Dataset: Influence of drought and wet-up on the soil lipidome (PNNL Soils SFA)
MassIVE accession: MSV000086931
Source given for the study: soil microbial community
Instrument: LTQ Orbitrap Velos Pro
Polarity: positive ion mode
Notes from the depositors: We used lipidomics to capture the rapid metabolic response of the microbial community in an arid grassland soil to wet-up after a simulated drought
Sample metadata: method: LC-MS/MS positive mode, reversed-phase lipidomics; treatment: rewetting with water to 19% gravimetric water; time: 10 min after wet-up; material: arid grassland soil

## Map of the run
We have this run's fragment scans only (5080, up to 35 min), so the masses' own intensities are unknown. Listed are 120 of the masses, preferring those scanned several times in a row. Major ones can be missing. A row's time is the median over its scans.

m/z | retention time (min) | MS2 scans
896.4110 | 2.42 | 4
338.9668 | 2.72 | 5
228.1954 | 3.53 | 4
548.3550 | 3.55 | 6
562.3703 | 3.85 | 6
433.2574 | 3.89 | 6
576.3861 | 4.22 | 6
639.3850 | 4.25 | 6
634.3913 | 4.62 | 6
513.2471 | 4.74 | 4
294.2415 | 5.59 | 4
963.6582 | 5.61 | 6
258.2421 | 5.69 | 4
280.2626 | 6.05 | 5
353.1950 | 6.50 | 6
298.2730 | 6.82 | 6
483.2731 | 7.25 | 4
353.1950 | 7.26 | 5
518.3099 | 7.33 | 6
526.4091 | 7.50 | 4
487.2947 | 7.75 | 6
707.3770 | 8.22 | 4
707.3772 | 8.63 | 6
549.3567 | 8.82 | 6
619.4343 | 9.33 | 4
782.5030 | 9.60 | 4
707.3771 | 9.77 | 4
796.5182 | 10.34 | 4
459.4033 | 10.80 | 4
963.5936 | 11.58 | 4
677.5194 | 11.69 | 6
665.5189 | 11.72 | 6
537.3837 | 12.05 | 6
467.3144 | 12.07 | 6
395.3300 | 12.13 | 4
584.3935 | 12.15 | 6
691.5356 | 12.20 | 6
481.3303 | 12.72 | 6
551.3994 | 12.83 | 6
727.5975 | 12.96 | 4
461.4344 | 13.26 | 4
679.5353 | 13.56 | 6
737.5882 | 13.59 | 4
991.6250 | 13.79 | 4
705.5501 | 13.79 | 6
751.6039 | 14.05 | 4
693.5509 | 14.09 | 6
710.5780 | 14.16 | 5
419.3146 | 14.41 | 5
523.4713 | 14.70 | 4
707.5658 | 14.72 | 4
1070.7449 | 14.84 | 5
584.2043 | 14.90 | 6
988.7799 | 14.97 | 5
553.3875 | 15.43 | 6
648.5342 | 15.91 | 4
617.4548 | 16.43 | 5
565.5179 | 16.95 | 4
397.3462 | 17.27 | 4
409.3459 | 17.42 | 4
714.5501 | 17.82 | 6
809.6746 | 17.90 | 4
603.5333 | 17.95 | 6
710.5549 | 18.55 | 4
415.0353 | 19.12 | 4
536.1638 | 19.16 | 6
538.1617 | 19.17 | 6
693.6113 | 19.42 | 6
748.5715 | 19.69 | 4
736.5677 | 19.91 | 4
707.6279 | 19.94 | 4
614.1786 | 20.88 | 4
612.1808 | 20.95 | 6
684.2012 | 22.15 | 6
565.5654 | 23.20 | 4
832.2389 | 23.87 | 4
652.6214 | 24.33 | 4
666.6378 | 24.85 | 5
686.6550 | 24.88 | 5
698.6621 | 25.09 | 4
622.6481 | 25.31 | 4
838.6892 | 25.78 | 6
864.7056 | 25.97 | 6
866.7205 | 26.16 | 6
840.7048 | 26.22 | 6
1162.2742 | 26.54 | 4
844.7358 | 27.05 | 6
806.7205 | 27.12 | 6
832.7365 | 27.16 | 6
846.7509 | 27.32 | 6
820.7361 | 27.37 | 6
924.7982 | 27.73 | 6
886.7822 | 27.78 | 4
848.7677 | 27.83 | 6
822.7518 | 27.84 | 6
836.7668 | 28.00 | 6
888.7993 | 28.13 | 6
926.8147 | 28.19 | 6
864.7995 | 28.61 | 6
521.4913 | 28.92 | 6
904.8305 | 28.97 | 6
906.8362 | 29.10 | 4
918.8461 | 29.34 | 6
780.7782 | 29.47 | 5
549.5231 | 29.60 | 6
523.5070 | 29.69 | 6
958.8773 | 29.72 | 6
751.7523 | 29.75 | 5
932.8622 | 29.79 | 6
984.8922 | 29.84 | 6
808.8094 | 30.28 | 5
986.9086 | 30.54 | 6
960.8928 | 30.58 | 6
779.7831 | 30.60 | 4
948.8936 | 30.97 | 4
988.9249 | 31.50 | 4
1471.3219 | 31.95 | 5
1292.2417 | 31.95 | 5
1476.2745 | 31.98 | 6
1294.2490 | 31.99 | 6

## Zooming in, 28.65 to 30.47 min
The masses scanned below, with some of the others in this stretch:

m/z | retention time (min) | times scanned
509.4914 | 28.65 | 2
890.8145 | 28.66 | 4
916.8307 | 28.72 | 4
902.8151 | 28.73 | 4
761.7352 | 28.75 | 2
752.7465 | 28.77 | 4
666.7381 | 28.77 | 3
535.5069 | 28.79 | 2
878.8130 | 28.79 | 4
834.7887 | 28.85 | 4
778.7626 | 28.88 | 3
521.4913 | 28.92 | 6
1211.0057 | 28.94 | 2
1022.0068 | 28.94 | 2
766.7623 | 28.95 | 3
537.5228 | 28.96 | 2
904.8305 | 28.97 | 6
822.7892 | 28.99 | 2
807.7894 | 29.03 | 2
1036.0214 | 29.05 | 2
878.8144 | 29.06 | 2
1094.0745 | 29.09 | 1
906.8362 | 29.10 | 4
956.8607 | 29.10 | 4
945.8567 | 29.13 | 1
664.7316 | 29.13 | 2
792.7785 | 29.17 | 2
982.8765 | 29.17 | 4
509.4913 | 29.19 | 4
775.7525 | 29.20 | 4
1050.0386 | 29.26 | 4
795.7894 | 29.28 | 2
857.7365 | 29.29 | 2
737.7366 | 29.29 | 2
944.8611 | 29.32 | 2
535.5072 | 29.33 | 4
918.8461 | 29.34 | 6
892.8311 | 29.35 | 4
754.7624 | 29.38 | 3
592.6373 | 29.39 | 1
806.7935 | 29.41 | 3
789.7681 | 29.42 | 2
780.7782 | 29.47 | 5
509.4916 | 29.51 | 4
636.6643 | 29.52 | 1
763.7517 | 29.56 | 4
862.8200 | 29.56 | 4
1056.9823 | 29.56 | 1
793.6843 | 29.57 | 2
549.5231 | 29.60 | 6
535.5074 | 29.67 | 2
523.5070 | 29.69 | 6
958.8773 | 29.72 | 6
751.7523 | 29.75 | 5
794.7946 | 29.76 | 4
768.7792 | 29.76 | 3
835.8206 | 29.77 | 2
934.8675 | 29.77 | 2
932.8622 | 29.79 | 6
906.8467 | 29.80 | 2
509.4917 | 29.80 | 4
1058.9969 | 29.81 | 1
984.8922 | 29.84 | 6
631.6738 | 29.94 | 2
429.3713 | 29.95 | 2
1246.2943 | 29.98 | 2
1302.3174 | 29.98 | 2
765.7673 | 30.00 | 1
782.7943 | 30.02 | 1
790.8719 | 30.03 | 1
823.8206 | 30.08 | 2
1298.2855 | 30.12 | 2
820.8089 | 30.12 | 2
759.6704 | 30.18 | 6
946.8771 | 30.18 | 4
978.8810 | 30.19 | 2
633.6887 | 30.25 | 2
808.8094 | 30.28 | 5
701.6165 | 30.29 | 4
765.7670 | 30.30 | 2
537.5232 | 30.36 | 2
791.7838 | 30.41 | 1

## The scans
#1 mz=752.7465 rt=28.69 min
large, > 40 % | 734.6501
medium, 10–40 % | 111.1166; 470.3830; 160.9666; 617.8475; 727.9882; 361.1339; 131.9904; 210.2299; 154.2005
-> Best ion formula, uncertain: C48H98NO4+.

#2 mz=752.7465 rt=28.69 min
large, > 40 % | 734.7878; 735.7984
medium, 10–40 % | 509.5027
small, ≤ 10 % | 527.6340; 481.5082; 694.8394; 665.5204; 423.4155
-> Best ion formula, uncertain: C48H98NO4+. This scan alone may not settle the call.

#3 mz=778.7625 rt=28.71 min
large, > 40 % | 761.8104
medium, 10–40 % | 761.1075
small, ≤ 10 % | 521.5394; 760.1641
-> Best ion formula, uncertain: C50H100NO4+. This scan alone may not settle the call. Much of the strong signal is not assigned to this ion.

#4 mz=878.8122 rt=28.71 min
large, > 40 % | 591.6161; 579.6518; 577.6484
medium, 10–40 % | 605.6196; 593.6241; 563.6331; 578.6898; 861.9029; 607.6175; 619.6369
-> Best ion formula, uncertain: C55H108NO6+. This scan alone may not settle the call.

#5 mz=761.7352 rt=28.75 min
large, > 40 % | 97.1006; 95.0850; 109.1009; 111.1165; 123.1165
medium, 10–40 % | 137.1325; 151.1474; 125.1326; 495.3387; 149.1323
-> Best ion formula, uncertain: C50H97O4+.
Peak assignments:
m/z 95.0850 C7H11+
m/z 97.1006 C7H13+
m/z 109.1009 C8H13+
m/z 111.1165 C8H15+
m/z 123.1165 C9H15+
m/z 125.1326 C9H17+
m/z 137.1325 C10H17+
m/z 149.1323 C11H17+
m/z 151.1474 C11H19+

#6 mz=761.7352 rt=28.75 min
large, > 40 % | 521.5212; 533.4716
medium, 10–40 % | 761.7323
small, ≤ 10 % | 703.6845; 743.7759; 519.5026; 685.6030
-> Best ion formula, uncertain: C50H97O4+. This scan alone may not settle the call. Much of the strong signal is not assigned to this ion.

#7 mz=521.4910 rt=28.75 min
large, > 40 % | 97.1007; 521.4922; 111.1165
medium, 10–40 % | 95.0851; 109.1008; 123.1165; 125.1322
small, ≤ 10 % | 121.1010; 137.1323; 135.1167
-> Formula candidates: C34H65O3+ 0.89. If C34H65O3+: fragment formulas: 137.1323 C10H17+, 135.1167 C10H15+, 125.1322 C9H17+, 123.1165 C9H15+, 121.1010 C9H13+, 111.1165 C8H15+, 109.1008 C8H13+, 97.1007 C7H13+, 95.0851 C7H11+. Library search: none.

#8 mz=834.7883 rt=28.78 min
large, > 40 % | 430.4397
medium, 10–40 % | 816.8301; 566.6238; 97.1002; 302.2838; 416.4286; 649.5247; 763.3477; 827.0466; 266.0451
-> Best ion formula, uncertain: C53H104NO5+. (p = 0.90).
Peak assignments:
m/z 97.1002 C7H13+
m/z 302.2838 C21H36N+
m/z 430.4397 C30H56N+
m/z 566.6238 C38H80NO+

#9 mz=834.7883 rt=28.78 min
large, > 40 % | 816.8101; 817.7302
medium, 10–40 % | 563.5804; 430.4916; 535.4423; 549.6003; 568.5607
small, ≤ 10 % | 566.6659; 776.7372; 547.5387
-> Best ion formula, uncertain: C53H104NO5+.

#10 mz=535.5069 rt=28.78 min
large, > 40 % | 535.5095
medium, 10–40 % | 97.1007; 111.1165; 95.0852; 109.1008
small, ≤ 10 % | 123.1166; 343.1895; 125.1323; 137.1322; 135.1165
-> Formula candidates: C35H67O3+ 0.85. If C35H67O3+: fragment formulas: 137.1322 C10H17+, 135.1165 C10H15+, 125.1323 C9H17+, 123.1166 C9H15+, 111.1165 C8H15+, 109.1008 C8H13+, 97.1007 C7H13+, 95.0852 C7H11+. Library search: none.

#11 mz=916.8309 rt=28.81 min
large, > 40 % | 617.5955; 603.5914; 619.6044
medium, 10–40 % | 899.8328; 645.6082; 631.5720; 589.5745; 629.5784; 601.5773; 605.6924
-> Best ion formula, uncertain: C58H110NO6+.

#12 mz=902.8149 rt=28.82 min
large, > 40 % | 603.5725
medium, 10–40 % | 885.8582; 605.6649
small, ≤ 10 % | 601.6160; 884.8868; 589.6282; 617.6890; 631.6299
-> Best ion formula, uncertain: C57H108NO6+.

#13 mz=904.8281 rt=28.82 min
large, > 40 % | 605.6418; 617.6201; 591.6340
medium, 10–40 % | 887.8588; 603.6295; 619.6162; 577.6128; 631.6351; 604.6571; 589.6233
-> Best ion formula, uncertain: C57H110NO6+.

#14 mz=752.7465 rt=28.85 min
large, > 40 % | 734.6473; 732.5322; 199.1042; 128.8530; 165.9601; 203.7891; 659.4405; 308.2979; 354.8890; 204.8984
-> Best ion formula, uncertain: C48H98NO4+. This scan alone may not settle the call.

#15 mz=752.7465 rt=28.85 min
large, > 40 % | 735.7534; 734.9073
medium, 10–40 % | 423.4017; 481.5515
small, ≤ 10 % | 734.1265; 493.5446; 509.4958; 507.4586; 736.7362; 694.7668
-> Best ion formula, uncertain: C48H98NO4+.

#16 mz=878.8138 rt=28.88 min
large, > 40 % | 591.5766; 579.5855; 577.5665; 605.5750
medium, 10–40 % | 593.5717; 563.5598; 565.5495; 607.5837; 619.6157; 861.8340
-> Best ion formula, uncertain: C55H108NO6+.

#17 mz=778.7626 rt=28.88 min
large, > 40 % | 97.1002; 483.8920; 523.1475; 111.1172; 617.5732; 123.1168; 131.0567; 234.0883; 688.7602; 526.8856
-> Best ion formula, uncertain: C50H100NO4+.

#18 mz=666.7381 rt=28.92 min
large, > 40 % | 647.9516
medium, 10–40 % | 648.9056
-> Reads as inorganic or metal-containing ion. This scan alone may not settle the call. (p = 0.78)

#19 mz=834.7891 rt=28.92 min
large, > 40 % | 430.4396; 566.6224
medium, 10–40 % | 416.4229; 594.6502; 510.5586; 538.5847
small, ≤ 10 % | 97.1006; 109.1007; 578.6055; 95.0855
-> A weak lead: Cer 53:2;O4, C53H103NO5, [M+H]+. (p = 0.62).
Peak assignments:
m/z 95.0855 C7H11+
m/z 97.1006 C7H13+
m/z 109.1007 C8H13+
m/z 416.4229 C29H54N+
m/z 430.4396 C30H56N+
m/z 510.5586 C34H72NO+
m/z 566.6224 C38H80NO+

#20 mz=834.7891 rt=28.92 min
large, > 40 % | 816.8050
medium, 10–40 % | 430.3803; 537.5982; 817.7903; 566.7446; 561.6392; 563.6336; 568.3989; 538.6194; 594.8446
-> Best ion formula, uncertain: C53H104NO5+.

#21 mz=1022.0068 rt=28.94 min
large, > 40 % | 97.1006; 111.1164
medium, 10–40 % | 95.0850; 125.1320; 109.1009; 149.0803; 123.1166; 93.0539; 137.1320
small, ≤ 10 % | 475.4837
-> Tentatively CC1CCCCCCCCCCCCOCC(CO)OCCCCCCCCCCCCC(C)CCC(C)CCCCCCCCCCCCOCC(CO)OCCCCCCCCCCCCC(C)CC1 (C66H132O6, [M+H]+). (p = 0.52).
Peak assignments:
m/z 93.0539 C3H9O3+
m/z 95.0850 C7H11+
m/z 97.1006 C7H13+
m/z 109.1009 C8H13+
m/z 111.1164 C8H15+
m/z 123.1166 C9H15+
m/z 125.1320 C9H17+
m/z 137.1320 C10H17+
m/z 149.0803 C6H13O4+
Possible structures for C66H132O6 [M+H]+ (probability):
CC1CCCCCCCCCCCCOCC(CO)OCCCCCCCCCCCCC(C)CCC(C)CCCCCCCCCCCCOCC(CO)OCCCCCCCCCCCCC(C)CC1 0.52
not listed 0.48

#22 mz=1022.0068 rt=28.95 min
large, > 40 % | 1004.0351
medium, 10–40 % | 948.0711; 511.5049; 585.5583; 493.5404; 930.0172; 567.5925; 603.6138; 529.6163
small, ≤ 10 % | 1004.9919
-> Best ion formula, uncertain: C66H133O6+. This scan alone may not settle the call. Much of the strong signal is not assigned to this ion.

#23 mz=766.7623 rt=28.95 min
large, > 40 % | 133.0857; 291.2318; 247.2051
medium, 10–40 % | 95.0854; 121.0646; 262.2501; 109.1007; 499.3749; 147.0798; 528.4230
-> Best ion formula, uncertain: C49H100NO4+.
Peak assignments:
m/z 95.0854 C7H11+
m/z 109.1007 C8H13+
m/z 121.0646 C8H9O+
m/z 147.0798 C10H11O+
m/z 247.2051 C17H27O+
m/z 291.2318 C19H31O2+

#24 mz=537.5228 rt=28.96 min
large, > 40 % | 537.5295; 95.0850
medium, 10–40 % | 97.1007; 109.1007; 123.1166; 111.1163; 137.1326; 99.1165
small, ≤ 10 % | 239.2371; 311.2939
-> Best ion formula, uncertain: C35H69O3+. This scan alone may not settle the call. (p = 0.70).
Peak assignments:
m/z 95.0850 C7H11+
m/z 97.1007 C7H13+
m/z 99.1165 C7H15+
m/z 109.1007 C8H13+
m/z 111.1163 C8H15+
m/z 123.1166 C9H15+
m/z 137.1326 C10H17+
m/z 239.2371 C16H31O+
m/z 311.2939 C20H39O2+

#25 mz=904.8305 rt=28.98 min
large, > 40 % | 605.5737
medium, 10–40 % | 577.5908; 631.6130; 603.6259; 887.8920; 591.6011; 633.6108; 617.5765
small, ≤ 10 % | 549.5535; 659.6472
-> Best ion formula, uncertain: C57H110NO6+. This scan alone may not settle the call. (p = 0.89).
Peak assignments:
m/z 577.5908 C39H77O2+

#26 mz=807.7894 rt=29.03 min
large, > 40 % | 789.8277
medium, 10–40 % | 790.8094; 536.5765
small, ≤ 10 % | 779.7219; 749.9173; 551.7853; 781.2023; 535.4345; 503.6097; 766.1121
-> Best ion formula, uncertain: C51H103N2O4+. This ion alone may not settle the call.

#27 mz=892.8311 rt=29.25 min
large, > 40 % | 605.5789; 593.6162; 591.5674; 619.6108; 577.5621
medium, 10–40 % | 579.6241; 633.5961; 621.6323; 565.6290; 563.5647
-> Best ion formula, uncertain: C56H110NO6+.

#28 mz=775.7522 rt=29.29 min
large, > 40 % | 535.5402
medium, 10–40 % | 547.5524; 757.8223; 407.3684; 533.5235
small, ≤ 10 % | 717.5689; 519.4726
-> Best ion formula, uncertain: C51H99O4+. This ion alone may not settle the call.

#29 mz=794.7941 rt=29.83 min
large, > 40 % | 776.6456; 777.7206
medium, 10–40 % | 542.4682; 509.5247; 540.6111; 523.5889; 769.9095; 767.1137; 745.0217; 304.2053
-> Best ion formula, uncertain: C51H104NO4+. This ion alone may not settle the call.

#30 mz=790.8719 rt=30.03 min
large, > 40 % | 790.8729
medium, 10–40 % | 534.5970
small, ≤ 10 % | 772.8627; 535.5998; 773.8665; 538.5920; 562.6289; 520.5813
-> [M+H]+ of C54H111NO; a weak lead is N,N-dioctadecyloctadecan-1-amine oxide, CCCCCCCCCCCCCCCCCC[N+]([O-])(CCCCCCCCCCCCCCCCCC)CCCCCCCCCCCCCCCCCC or something close to it. (p = 0.60).
Peak assignments:
m/z 520.5813 C36H74N+
m/z 534.5970 C37H76N+
m/z 538.5920 C36H76NO+
m/z 562.6289 C39H80N+
m/z 772.8627 C54H110N+ loss of H2O
m/z 790.8729 C54H112NO+ (precursor)

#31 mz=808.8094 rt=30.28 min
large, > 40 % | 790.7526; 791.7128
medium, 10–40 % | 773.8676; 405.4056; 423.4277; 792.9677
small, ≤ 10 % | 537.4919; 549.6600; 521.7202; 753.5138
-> Best ion formula, uncertain: C52H106NO4+. This scan alone may not settle the call.

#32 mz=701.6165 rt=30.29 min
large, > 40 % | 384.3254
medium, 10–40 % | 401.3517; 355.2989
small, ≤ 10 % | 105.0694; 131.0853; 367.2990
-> [M+H]+ of C44H80N2O4; a weak lead is CCCCCCC(O)CCCCCCCCCCC(=O)NCc1cccc(CNC(=O)CCCCCCCCCCC(O)CCCCCC)c1 or something close to it. (p = 0.54). Likely class: Fatty Acyls.
Peak assignments:
m/z 105.0694 C8H9+
m/z 131.0853 C10H11+
m/z 355.2989 C25H39O+
m/z 367.2990 C26H39O+
m/z 384.3254 C26H42NO+
m/z 401.3517 C26H45N2O+

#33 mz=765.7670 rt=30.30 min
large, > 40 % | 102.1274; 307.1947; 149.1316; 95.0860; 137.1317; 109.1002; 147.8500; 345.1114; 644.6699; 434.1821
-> Best ion formula, uncertain: C50H101O4+. This scan alone may not settle the call.

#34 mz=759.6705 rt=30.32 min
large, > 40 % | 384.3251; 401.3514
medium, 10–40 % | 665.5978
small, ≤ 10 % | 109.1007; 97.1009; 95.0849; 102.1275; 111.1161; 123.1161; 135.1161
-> Small ions: 135.1161 C10H15+, 123.1161 C9H15+, 111.1161 C8H15+, 109.1007 C8H13+, 102.1275 C6H16N+, 97.1009 C7H13+, 95.0849 C7H11+. Formula candidates: C44H92N2O5P+ 0.10. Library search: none.

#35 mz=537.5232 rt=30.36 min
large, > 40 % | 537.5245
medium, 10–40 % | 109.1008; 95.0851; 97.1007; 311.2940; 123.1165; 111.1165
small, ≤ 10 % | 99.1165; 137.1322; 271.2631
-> Formula candidates: C35H69O3+ 0.79. Top candidate: [M+H]+ of C35H68O3. If C35H69O3+: peaks explained: 311.2940 C20H39O2+, 271.2631 C17H35O2+, 137.1322 C10H17+, 123.1165 C9H15+, 111.1165 C8H15+, 109.1008 C8H13+, 99.1165 C7H15+, 97.1007 C7H13+, 95.0851 C7H11+. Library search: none.

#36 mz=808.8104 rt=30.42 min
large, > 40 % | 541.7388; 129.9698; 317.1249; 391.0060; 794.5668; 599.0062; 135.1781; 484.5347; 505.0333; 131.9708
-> Best ion formula, uncertain: C52H106NO4+. This scan alone may not settle the call.

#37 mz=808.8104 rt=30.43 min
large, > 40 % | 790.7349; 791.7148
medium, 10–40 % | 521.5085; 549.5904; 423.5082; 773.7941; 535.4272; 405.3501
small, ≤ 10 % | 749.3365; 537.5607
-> Best ion formula, uncertain: C52H106NO4+. This scan alone may not settle the call.

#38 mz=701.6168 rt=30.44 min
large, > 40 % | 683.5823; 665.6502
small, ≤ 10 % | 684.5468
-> Best ion formula, uncertain: C44H81N2O4+. (p = 0.56).
Peak assignments:
m/z 683.5823 C44H77NO4+•

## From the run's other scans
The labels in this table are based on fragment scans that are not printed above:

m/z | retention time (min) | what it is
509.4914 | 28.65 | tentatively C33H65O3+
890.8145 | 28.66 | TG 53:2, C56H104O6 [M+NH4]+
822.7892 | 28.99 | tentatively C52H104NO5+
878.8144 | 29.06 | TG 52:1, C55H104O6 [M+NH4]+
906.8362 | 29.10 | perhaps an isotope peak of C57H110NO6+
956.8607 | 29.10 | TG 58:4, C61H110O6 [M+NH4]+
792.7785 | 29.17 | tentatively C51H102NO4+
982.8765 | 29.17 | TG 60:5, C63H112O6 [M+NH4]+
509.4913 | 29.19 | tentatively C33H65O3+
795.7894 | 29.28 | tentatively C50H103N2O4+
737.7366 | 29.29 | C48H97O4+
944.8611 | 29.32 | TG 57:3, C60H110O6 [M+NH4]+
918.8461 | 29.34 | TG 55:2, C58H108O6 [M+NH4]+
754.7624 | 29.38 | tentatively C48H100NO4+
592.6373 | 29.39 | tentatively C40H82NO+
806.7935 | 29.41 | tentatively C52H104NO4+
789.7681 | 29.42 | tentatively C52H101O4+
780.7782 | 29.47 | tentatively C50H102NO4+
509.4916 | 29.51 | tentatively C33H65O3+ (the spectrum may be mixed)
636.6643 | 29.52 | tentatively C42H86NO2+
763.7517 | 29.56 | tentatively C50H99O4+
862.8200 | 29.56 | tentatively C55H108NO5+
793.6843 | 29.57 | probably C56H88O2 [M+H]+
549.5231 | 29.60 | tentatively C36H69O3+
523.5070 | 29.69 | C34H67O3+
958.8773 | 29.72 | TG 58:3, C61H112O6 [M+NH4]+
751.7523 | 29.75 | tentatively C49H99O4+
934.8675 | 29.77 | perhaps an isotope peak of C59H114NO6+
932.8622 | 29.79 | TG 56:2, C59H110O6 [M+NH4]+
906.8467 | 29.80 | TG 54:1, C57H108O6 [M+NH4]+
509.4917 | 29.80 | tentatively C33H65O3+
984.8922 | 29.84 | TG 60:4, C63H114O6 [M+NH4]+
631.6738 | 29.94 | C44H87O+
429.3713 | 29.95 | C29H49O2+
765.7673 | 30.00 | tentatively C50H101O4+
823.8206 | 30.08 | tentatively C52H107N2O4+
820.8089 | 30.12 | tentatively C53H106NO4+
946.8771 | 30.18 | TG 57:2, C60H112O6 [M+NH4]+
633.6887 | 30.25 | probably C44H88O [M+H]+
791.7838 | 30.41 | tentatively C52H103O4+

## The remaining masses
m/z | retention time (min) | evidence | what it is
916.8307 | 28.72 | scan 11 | tentatively C58H110NO6+
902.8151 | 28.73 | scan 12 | tentatively C57H108NO6+
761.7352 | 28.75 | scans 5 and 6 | tentatively C50H97O4+
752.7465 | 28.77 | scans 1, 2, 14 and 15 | tentatively C48H98NO4+
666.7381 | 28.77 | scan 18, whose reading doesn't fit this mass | no label
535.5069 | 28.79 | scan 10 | no label
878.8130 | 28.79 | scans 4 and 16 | tentatively C55H108NO6+
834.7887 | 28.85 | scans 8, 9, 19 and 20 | tentatively Cer 53:2;O4, C53H103NO5 [M+H]+
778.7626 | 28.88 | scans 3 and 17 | tentatively C50H100NO4+ (the spectrum may be mixed)
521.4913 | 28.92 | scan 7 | no label
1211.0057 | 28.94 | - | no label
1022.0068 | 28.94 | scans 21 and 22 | tentatively CC1CCCCCCCCCCCCOCC(CO)OCCCCCCCCCCCCC(C)CCC(C)CCCCCCCCCCCCOCC(CO)OCCCCCCCCCCCCC(C)CC1, C66H132O6 [M+H]+
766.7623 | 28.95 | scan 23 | tentatively C49H100NO4+
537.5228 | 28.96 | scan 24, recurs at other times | tentatively C35H69O3+ (perhaps background, or a peak's tail)
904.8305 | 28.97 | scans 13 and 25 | tentatively C57H110NO6+
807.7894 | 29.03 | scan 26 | tentatively C51H103N2O4+
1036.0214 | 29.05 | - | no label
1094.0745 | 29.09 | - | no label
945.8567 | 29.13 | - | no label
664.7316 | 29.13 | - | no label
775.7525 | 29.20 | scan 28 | tentatively C51H99O4+
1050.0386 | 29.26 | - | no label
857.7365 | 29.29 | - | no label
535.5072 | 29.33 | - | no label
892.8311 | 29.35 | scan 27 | tentatively C56H110NO6+
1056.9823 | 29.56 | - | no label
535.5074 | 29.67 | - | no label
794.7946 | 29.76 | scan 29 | tentatively C51H104NO4+
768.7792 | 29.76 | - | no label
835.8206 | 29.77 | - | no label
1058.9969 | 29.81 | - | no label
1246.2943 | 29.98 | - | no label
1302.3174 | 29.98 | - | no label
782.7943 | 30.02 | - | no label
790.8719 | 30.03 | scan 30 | tentatively N,N-dioctadecyloctadecan-1-amine oxide or an isomer, C54H111NO [M+H]+, usually a lab contaminant
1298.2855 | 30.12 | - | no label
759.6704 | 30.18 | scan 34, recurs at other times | no label (perhaps background, or a peak's tail)
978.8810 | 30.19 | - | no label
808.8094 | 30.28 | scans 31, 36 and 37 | tentatively C52H106NO4+
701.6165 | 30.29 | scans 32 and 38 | tentatively CCCCCCC(O)CCCCCCCCCCC(=O)NCc1cccc(CNC(=O)CCCCCCCCCCC(O)CCCCCC)c1 or an isomer, C44H80N2O4 [M+H]+, usually a lab contaminant
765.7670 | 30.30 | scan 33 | tentatively C50H101O4+
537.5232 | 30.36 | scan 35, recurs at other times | no label (perhaps background, or a peak's tail)